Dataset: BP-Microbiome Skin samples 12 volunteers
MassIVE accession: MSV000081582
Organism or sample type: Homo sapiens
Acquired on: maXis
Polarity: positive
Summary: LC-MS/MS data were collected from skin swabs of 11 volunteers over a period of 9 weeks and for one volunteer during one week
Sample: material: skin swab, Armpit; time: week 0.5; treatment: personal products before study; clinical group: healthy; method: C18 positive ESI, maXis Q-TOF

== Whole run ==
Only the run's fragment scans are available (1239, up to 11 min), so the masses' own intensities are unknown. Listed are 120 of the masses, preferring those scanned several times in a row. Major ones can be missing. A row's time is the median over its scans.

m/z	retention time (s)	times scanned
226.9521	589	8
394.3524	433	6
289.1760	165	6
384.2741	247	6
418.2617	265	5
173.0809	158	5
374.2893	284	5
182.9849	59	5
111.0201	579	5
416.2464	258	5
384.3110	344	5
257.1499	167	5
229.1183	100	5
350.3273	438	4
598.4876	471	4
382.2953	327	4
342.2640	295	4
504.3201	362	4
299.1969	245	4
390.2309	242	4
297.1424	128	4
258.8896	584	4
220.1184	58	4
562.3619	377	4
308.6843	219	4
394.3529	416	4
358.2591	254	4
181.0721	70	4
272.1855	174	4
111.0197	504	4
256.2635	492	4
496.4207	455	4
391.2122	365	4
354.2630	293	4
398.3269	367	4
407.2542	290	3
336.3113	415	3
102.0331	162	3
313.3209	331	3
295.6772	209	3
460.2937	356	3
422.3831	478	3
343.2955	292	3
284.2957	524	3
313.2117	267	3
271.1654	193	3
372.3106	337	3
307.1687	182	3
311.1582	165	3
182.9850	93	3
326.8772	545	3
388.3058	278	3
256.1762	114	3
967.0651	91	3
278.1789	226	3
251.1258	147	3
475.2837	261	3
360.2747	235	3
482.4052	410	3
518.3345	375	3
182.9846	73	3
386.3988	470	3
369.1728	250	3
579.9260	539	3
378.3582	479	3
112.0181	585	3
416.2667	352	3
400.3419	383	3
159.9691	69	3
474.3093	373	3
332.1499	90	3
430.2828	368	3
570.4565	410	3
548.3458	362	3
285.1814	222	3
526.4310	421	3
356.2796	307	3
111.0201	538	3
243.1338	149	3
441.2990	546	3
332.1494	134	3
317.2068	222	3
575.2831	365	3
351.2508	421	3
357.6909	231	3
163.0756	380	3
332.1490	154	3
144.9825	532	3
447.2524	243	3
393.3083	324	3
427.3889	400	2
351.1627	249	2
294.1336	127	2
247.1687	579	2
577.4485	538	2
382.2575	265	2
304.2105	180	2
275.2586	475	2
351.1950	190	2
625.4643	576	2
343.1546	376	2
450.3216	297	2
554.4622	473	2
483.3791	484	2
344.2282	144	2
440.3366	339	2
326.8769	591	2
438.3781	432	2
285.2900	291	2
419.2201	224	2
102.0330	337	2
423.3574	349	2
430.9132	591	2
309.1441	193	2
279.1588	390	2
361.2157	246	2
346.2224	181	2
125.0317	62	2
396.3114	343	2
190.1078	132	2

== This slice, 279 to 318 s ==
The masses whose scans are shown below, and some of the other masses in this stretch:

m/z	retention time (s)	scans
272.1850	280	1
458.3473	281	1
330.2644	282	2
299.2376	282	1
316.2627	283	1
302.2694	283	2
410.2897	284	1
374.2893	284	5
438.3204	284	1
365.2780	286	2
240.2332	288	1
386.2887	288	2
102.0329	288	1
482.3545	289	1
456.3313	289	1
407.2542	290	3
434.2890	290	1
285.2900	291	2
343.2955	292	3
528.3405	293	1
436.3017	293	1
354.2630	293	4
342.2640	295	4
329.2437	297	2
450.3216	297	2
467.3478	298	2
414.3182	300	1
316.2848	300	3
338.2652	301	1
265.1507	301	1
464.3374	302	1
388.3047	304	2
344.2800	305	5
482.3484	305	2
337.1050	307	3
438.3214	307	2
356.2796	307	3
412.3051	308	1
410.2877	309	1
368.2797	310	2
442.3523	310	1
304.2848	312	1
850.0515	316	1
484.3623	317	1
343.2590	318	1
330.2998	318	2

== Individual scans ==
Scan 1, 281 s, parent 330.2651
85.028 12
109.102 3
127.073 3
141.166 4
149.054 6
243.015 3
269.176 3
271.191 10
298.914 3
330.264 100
[M+H]+ of CAR 11:0, C18H35NO4 (rule-based lipid annotation).
Fragment ions:
  85.028 = C4H5O2+
  109.102 = C8H13+
  271.191 = C15H27O4+ loss of C3H9N
  330.264 = precursor

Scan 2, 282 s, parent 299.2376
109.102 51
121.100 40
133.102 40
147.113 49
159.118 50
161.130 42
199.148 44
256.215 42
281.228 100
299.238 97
The ion is C21H31O+. Some main peaks are unassigned, so the spectrum may be mixed.

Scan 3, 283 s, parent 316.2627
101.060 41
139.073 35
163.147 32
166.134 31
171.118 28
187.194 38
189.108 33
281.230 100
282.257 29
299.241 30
The ion is C21H34NO+. This ion alone may not settle the call. Some main peaks are unassigned, so the spectrum may be mixed.

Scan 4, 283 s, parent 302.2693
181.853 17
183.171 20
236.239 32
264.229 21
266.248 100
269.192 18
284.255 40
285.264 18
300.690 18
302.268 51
Best ion formula, uncertain: C17H36NO3+.
Possible structures for C17H35NO3 [M+H]+ (probability):
  2-dodecyl-5-(hydroxymethyl)pyrrolidine-3,4-diol, CCCCCCCCCCCCC1NC(CO)C(O)C1O: 7%
  2-(1-hydroxytridecyl)pyrrolidine-3,4-diol, CCCCCCCCCCCCC(O)C1NCC(O)C1O: 4%
  something else: 89%
Fragment ions:
  236.239 = C16H30N+
  266.248 = C17H32NO+ loss of 2 H2O
  284.255 = C17H34NO2+ loss of H2O
  302.268 = precursor

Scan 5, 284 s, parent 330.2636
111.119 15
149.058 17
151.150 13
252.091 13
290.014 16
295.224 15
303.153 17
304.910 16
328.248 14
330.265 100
Best ion formula, uncertain: C18H36NO4+. This scan alone may not settle the call.

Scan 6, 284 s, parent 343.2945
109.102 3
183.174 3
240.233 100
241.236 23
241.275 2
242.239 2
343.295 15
The ion is C19H39N2O3+. Likely class: Carboxylic acids and derivatives.
Fragment ions:
  240.233 = C15H30NO+ loss of C4H9NO2
  343.295 = precursor

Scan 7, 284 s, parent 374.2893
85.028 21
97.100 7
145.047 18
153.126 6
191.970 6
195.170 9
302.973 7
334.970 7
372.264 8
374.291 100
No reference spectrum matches. Formula: undetermined. Fragments with one fitting formula: 97.100 C7H13+.

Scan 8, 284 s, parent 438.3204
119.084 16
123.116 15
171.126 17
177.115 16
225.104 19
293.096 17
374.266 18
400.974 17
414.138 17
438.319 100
Best ion formula, uncertain: C25H44NO5+. The call may need more than this one scan. Some main peaks are unassigned, so the spectrum may be mixed.

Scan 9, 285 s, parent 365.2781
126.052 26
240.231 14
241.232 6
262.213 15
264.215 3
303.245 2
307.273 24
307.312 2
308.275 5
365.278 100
[M+Na]+ of C19H38N2O3; probably Lauramidopropyl betaine, CCCCCCCCCCCC(=O)NCCC[N+](C)(C)CC(=O)[O-] or a near isomer. Likely class: Carboxylic acids and derivatives.
Fragment ions:
  126.052 = C4H9NNaO2+
  240.231 = C15H30NO+ loss of C4H8NNaO2
  262.213 = C15H29NNaO+ loss of C4H9NO2
  365.278 = precursor

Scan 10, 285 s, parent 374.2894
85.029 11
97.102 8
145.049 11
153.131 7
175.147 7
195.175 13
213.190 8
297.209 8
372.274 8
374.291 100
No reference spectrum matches. Formula: undetermined. Fragments with one fitting formula: 97.102 C7H13+, 85.029 C4H5O2+.

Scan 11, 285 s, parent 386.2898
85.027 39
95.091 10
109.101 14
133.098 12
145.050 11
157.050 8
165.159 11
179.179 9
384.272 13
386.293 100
Best ion formula, uncertain: C21H40NO5+.

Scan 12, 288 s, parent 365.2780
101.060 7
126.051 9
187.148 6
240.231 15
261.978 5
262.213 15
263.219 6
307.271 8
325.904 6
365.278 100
[M+Na]+ of C19H38N2O3: Lauramidopropyl betaine, CCCCCCCCCCCC(=O)NCCC[N+](C)(C)CC(=O)[O-], or an isomer much like it.
Fragment ions:
  101.060 = C5H9O2+
  126.051 = C4H9NNaO2+
  187.148 = C14H19+
  240.231 = C15H30NO+ loss of C4H8NNaO2
  262.213 = C15H29NNaO+ loss of C4H9NO2
  365.278 = precursor

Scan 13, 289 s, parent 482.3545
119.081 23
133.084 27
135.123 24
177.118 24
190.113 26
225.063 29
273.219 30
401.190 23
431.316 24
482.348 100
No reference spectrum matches. Formula: undetermined. Fragments with one fitting formula: 119.081 C4H11N2O2+.

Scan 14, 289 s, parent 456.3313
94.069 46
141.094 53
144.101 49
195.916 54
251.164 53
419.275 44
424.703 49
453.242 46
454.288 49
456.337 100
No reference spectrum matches. Formula: undetermined.

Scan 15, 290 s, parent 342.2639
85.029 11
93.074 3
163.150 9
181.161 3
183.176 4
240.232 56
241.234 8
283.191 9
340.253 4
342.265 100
Best ion formula, uncertain: C19H36NO4+. Likely class: Fatty Acyls.
Fragment ions:
  85.029 = C4H5O2+
  240.232 = C15H30NO+ loss of C4H6O3
  283.191 = C16H27O4+ loss of C3H9N
  342.265 = precursor

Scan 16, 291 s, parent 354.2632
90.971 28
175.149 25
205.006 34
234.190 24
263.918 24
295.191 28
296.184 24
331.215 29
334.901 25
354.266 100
Best ion formula, uncertain: C20H36NO4+. This scan alone may not settle the call.

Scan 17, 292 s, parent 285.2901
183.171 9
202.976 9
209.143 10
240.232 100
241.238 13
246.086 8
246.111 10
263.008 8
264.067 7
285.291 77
Best ion formula, uncertain: C17H37N2O+.
Possible structures for C17H36N2O [M+H]+ (probability):
  N-[3-(Dimethylamino)propyl]dodecanamide, CCCCCCCCCCCC(=O)NCCCN(C)C: 27%
  N-[2-(dimethylamino)ethyl]tridecanamide, CCCCCCCCCCCCC(=O)NCCN(C)C: 5%
  N-[3-(ethylamino)propyl]dodecanamide, CCCCCCCCCCCC(=O)NCCCNCC: 3%
  something else: 65%
Fragment ions:
  240.232 = C15H30NO+ loss of C2H7N
  285.291 = precursor

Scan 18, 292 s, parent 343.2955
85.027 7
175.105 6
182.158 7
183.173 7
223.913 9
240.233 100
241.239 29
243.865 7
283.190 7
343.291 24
Best ion formula, uncertain: C19H39N2O3+. Likely class: Carboxylic acids and derivatives.
Fragment ions:
  85.027 = C4H5O2+
  183.173 = C12H23O+ loss of C7H16N2O2
  240.233 = C15H30NO+ loss of C4H9NO2
  343.291 = precursor

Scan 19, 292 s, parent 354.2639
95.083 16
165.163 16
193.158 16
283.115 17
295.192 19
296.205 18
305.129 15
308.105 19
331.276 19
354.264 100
Best ion formula, uncertain: C20H36NO4+. This scan alone may not settle the call.

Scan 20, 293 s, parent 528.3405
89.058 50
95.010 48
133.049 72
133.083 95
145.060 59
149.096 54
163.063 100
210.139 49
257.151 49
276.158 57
Best ion formula, uncertain: C24H50NO11+. This scan alone may not settle the call.

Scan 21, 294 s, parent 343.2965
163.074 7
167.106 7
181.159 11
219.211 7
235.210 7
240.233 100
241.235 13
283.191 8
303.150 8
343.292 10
Best ion formula, uncertain: C19H39N2O3+. Likely class: Carboxylic acids and derivatives.
Fragment ions:
  163.074 = C10H11O2+
  167.106 = C10H15O2+
  181.159 = C12H21O+ loss of C7H18N2O2
  219.211 = C16H27+
  240.233 = C15H30NO+ loss of C4H9NO2
  343.292 = precursor

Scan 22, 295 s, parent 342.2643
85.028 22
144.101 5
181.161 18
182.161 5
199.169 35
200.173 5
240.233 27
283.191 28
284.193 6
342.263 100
Level 3: CAR 12:1 | C19H35NO4 | [M+H]+.
Fragment ions:
  85.028 = C4H5O2+
  144.101 = C7H14NO2+ loss of C12H22O2
  199.169 = C12H23O2+ loss of C7H13NO2
  240.233 = C15H30NO+ loss of C4H6O3
  283.191 = C16H27O4+ loss of C3H9N
  342.263 = precursor

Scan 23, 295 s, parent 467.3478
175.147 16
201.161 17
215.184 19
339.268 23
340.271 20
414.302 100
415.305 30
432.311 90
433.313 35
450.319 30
[M+NH4]+ of C26H43NO5: Glycoursodeoxycholic acid, CC(CCC(=O)NCC(=O)O)C1CCC2C3C(O)CC4CC(O)CCC4(C)C3CCC12C, or an isomer much like it.
Fragment ions:
  175.147 = C13H19+
  201.161 = C10H21N2O2+
  339.268 = C24H35O+
  414.302 = C26H40NO3+ loss of 2 H2O + NH3
  432.311 = C26H42NO4+ loss of H2O + NH3
  450.319 = C26H44NO5+ loss of NH3

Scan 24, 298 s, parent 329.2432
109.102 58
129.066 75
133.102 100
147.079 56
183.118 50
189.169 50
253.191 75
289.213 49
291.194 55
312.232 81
The ion is C17H33N2O4+. This scan alone may not settle the call.

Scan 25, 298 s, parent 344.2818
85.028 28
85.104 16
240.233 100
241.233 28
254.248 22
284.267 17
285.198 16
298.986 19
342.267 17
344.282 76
Best ion formula, uncertain: C19H38NO4+. This scan alone may not settle the call.

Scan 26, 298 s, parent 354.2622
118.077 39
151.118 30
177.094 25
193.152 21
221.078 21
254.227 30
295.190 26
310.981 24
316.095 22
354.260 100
Best ion formula, uncertain: C20H36NO4+. This scan alone may not settle the call. Some main peaks are unassigned, so the spectrum may be mixed.

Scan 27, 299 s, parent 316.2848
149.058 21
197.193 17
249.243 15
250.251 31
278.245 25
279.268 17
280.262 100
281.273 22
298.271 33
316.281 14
Ion C18H38NO3+, likely [M+H]+ of C18H37NO3; structure open.
Possible structures (probability):
  Prosopine, CC(O)CCCCCCCCCCC1CCC(O)C(CO)N1 as [M+H]+: 7%
  FA 18:1+1O, CCCCCCCCC1OC1CCCCCCCC(=O)O as [M+NH4]+: 7%
  something else: 86%
Fragment ions:
  250.251 = C17H32N+
  280.262 = C18H34NO+ loss of 2 H2O
  298.271 = C18H36NO2+ loss of H2O
  316.281 = precursor

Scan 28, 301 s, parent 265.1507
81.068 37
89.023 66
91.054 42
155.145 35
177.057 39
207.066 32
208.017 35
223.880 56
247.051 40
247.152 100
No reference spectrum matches. Formula: undetermined. Fragments with one fitting formula: 89.023 C3H5O3+.

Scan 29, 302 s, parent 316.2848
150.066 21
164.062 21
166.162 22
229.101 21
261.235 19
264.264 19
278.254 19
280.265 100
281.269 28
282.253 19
Best ion formula, uncertain: C18H38NO3+. Some main peaks are unassigned, so the spectrum may be mixed.

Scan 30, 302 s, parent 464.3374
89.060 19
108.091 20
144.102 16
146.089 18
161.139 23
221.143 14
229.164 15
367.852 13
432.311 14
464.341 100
Best ion formula, uncertain: C27H46NO5+.

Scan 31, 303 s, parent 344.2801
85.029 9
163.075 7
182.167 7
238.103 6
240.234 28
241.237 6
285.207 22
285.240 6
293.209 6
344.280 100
Best ion formula, uncertain: C19H38NO4+.

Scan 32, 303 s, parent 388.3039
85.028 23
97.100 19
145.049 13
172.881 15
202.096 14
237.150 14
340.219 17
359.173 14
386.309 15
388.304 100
Best ion formula, uncertain: C21H42NO5+. This scan alone may not settle the call.

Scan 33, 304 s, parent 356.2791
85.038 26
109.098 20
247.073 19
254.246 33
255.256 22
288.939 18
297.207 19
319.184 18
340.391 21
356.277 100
Best ion formula, uncertain: C20H38NO4+. Some main peaks are unassigned, so the spectrum may be mixed.

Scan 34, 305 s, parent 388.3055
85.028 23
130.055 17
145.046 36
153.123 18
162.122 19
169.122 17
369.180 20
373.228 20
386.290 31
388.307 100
Lipid: CAR 14:0;O (C21H41NO5, [M+H]+).
Fragment ions:
  85.028 = C4H5O2+
  169.122 = C10H17O2+
  388.307 = precursor

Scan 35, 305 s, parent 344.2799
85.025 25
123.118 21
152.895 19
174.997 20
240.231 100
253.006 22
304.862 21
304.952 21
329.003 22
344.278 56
Best ion formula, uncertain: C19H38NO4+. Some main peaks are unassigned, so the spectrum may be mixed.

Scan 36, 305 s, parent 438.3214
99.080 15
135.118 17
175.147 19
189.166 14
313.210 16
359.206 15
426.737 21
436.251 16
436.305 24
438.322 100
Best ion formula, uncertain: C25H44NO5+.

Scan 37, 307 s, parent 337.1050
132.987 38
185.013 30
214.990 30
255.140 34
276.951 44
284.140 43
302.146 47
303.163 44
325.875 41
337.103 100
Best ion formula, uncertain: C18H18NaO5+. This ion alone may not settle the call. Some main peaks are unassigned, so the spectrum may be mixed.

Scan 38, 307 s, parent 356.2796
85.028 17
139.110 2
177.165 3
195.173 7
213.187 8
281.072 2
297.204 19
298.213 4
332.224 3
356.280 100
The ion is C20H38NO4+. Likely class: Fatty Acyls.
Fragment ions:
  85.028 = C4H5O2+
  195.173 = C13H23O+ loss of C7H15NO3
  213.187 = C13H25O2+ loss of C7H13NO2
  297.204 = C17H29O4+ loss of C3H9N
  356.280 = precursor

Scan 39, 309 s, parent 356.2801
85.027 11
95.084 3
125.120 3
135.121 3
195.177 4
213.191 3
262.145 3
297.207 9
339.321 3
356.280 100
Best ion formula, uncertain: C20H38NO4+.

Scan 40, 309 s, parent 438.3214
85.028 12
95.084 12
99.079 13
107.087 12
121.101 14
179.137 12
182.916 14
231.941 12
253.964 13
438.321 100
Best ion formula, uncertain: C25H44NO5+.

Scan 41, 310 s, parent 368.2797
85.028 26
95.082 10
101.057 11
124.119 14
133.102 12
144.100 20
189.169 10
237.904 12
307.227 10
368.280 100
Best ion formula, uncertain: C21H38NO4+.

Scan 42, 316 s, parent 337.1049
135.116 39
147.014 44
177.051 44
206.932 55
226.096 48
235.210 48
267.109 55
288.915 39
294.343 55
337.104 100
Best ion formula, uncertain: C18H18NaO5+. This ion alone may not settle the call. Some main peaks are unassigned, so the spectrum may be mixed.

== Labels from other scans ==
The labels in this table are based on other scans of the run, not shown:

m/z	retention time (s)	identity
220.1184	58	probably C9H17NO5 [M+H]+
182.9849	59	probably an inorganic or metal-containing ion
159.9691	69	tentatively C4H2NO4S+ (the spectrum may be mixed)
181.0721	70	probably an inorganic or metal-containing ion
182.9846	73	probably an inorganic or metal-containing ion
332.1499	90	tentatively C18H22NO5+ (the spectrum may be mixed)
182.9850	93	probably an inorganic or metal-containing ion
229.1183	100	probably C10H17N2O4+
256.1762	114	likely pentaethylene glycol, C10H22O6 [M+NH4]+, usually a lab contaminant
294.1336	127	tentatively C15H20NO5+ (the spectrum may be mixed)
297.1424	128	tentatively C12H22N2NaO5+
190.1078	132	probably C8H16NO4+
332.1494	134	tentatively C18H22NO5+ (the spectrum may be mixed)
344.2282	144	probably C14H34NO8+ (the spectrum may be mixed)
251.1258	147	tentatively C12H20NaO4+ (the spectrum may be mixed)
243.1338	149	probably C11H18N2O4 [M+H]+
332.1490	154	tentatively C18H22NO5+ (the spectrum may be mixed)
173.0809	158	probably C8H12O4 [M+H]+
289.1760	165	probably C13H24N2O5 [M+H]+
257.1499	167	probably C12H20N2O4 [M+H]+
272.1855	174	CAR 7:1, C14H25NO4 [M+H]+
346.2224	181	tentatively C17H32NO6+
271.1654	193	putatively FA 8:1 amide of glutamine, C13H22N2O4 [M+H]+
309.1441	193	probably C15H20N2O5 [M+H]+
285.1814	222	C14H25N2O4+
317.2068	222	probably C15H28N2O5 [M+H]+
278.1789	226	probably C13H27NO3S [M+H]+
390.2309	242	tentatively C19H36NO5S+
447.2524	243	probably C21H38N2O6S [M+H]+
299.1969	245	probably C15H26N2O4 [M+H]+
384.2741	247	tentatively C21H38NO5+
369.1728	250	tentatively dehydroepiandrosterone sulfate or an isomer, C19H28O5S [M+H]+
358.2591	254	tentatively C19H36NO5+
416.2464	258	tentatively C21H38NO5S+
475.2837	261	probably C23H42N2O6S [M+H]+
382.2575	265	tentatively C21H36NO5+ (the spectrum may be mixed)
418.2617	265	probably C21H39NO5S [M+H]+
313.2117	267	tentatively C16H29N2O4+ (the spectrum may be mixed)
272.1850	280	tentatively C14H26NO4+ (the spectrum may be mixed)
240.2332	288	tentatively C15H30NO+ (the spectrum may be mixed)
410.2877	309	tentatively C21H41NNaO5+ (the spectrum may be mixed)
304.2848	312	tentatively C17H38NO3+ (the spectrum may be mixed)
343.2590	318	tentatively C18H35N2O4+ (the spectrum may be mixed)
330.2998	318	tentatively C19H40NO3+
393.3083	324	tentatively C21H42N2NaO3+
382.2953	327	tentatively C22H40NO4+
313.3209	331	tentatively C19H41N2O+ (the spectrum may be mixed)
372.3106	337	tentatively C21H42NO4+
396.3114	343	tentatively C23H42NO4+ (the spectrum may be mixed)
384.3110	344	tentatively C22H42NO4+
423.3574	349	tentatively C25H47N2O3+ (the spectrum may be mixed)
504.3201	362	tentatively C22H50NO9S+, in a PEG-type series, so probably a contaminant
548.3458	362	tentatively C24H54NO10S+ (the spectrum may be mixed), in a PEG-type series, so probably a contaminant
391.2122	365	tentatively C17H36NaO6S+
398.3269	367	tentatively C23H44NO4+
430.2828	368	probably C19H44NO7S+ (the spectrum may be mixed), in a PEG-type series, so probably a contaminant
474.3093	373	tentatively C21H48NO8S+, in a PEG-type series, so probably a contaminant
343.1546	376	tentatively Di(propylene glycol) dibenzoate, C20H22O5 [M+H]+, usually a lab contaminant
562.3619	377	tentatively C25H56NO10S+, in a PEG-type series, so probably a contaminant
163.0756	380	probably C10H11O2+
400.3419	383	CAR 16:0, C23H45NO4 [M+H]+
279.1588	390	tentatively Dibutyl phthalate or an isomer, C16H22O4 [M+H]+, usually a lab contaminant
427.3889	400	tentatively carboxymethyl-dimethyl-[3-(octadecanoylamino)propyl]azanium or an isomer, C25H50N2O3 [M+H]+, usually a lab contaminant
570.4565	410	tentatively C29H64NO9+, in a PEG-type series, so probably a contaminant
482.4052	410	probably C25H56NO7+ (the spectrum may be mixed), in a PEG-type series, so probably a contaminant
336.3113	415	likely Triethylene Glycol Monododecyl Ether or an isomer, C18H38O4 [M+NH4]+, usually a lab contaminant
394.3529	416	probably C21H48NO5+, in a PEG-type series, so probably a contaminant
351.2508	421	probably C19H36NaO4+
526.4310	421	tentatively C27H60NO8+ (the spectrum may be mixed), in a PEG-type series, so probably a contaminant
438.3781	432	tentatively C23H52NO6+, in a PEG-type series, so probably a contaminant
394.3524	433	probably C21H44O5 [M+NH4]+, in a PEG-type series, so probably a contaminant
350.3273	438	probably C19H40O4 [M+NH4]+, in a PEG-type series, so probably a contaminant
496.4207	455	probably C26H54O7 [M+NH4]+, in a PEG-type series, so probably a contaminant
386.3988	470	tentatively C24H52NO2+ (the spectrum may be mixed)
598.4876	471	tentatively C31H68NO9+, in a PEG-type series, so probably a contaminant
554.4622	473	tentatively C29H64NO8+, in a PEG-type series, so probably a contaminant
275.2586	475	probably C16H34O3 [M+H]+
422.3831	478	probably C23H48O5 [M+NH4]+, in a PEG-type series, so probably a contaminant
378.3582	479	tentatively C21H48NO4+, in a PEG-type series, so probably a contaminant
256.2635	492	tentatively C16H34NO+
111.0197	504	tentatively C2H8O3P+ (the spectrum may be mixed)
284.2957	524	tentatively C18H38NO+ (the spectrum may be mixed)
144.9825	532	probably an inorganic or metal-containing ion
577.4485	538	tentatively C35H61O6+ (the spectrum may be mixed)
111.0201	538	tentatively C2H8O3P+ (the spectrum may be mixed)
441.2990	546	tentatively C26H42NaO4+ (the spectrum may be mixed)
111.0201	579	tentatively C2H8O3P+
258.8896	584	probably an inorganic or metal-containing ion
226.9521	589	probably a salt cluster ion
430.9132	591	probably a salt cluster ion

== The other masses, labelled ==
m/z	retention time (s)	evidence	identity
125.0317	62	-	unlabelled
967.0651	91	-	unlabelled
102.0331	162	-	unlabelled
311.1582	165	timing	probably [M+Na]+ of the molecule that gives 289.1760 (C13H24N2O5)
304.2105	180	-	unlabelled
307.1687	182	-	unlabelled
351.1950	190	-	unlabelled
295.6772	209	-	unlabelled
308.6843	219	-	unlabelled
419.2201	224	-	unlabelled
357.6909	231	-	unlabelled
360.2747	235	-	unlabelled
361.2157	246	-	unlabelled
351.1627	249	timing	probably [M+H-H2O]+ of the molecule that gives 369.1728 (tentatively dehydroepiandrosterone sulfate or an isomer)
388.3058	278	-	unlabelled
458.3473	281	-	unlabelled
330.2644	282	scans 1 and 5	CAR 11:0, C18H35NO4 [M+H]+
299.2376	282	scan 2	probably C21H31O+ (the spectrum may be mixed)
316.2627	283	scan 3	probably C21H34NO+ (the spectrum may be mixed)
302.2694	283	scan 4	tentatively C17H36NO3+
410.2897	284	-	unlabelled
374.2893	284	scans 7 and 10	unlabelled
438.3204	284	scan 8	tentatively C25H44NO5+ (the spectrum may be mixed)
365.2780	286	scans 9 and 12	likely Lauramidopropyl betaine or an isomer, C19H38N2O3 [M+Na]+, usually a lab contaminant
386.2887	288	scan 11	tentatively C21H40NO5+
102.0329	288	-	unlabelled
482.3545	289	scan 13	unlabelled
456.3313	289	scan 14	unlabelled
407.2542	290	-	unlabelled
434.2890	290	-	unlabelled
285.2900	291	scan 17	tentatively C17H37N2O+
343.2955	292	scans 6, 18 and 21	C19H39N2O3+
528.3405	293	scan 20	tentatively C24H50NO11+
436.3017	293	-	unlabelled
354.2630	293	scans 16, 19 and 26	tentatively C20H36NO4+
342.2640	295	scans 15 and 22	CAR 12:1, C19H35NO4 [M+H]+
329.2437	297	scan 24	probably C17H33N2O4+
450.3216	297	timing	probably [M+H]+ of the molecule that gives 467.3478 (Glycoursodeoxycholic acid or an isomer)
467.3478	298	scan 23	Glycoursodeoxycholic acid or an isomer, C26H43NO5 [M+NH4]+
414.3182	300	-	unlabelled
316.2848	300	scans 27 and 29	probably C18H37NO3 [M+H]+
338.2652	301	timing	probably [M+Na]+ of the molecule that gives 316.2848 (C18H37NO3)
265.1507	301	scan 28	unlabelled
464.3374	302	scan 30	tentatively C27H46NO5+
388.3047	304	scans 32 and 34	CAR 14:0;O, C21H41NO5 [M+H]+
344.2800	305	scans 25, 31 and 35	tentatively C19H38NO4+
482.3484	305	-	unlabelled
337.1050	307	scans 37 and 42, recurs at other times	tentatively C18H18NaO5+ (the spectrum may be mixed) (perhaps background, or a peak's tail)
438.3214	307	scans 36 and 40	tentatively C25H44NO5+
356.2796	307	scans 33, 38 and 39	tentatively C20H38NO4+ (the spectrum may be mixed)
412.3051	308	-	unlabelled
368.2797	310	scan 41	tentatively C21H38NO4+
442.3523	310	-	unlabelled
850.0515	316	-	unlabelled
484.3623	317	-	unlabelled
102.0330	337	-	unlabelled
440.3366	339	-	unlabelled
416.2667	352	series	probably a PEG-type polymer or detergent, one of a series 44.026 Da apart in neutral mass
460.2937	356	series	probably a PEG-type polymer or detergent, one of a series 44.026 Da apart in neutral mass
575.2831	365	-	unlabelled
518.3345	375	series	probably a PEG-type polymer or detergent, one of a series 44.026 Da apart in neutral mass
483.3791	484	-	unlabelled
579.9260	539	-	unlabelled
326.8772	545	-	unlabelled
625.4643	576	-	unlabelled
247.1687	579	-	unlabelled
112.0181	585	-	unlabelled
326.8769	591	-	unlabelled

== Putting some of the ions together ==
- At 165 s, 2 masses probably come from one molecule, C13H24N2O5: 289.1760 [M+H]+ and 311.1582 [M+Na]+.
- At 250 s, 2 masses probably come from one molecule, tentatively dehydroepiandrosterone sulfate or an isomer (C19H28O5S): 369.1728 [M+H]+ and 351.1627 [M+H-H2O]+.
- At 298 s, 2 masses probably come from one molecule, Glycoursodeoxycholic acid or an isomer (C26H43NO5): 467.3478 [M+NH4]+ and 450.3216 [M+H]+.
- At 300 s, 2 masses probably come from one molecule, C18H37NO3: 316.2848 [M+H]+ and 338.2652 [M+Na]+.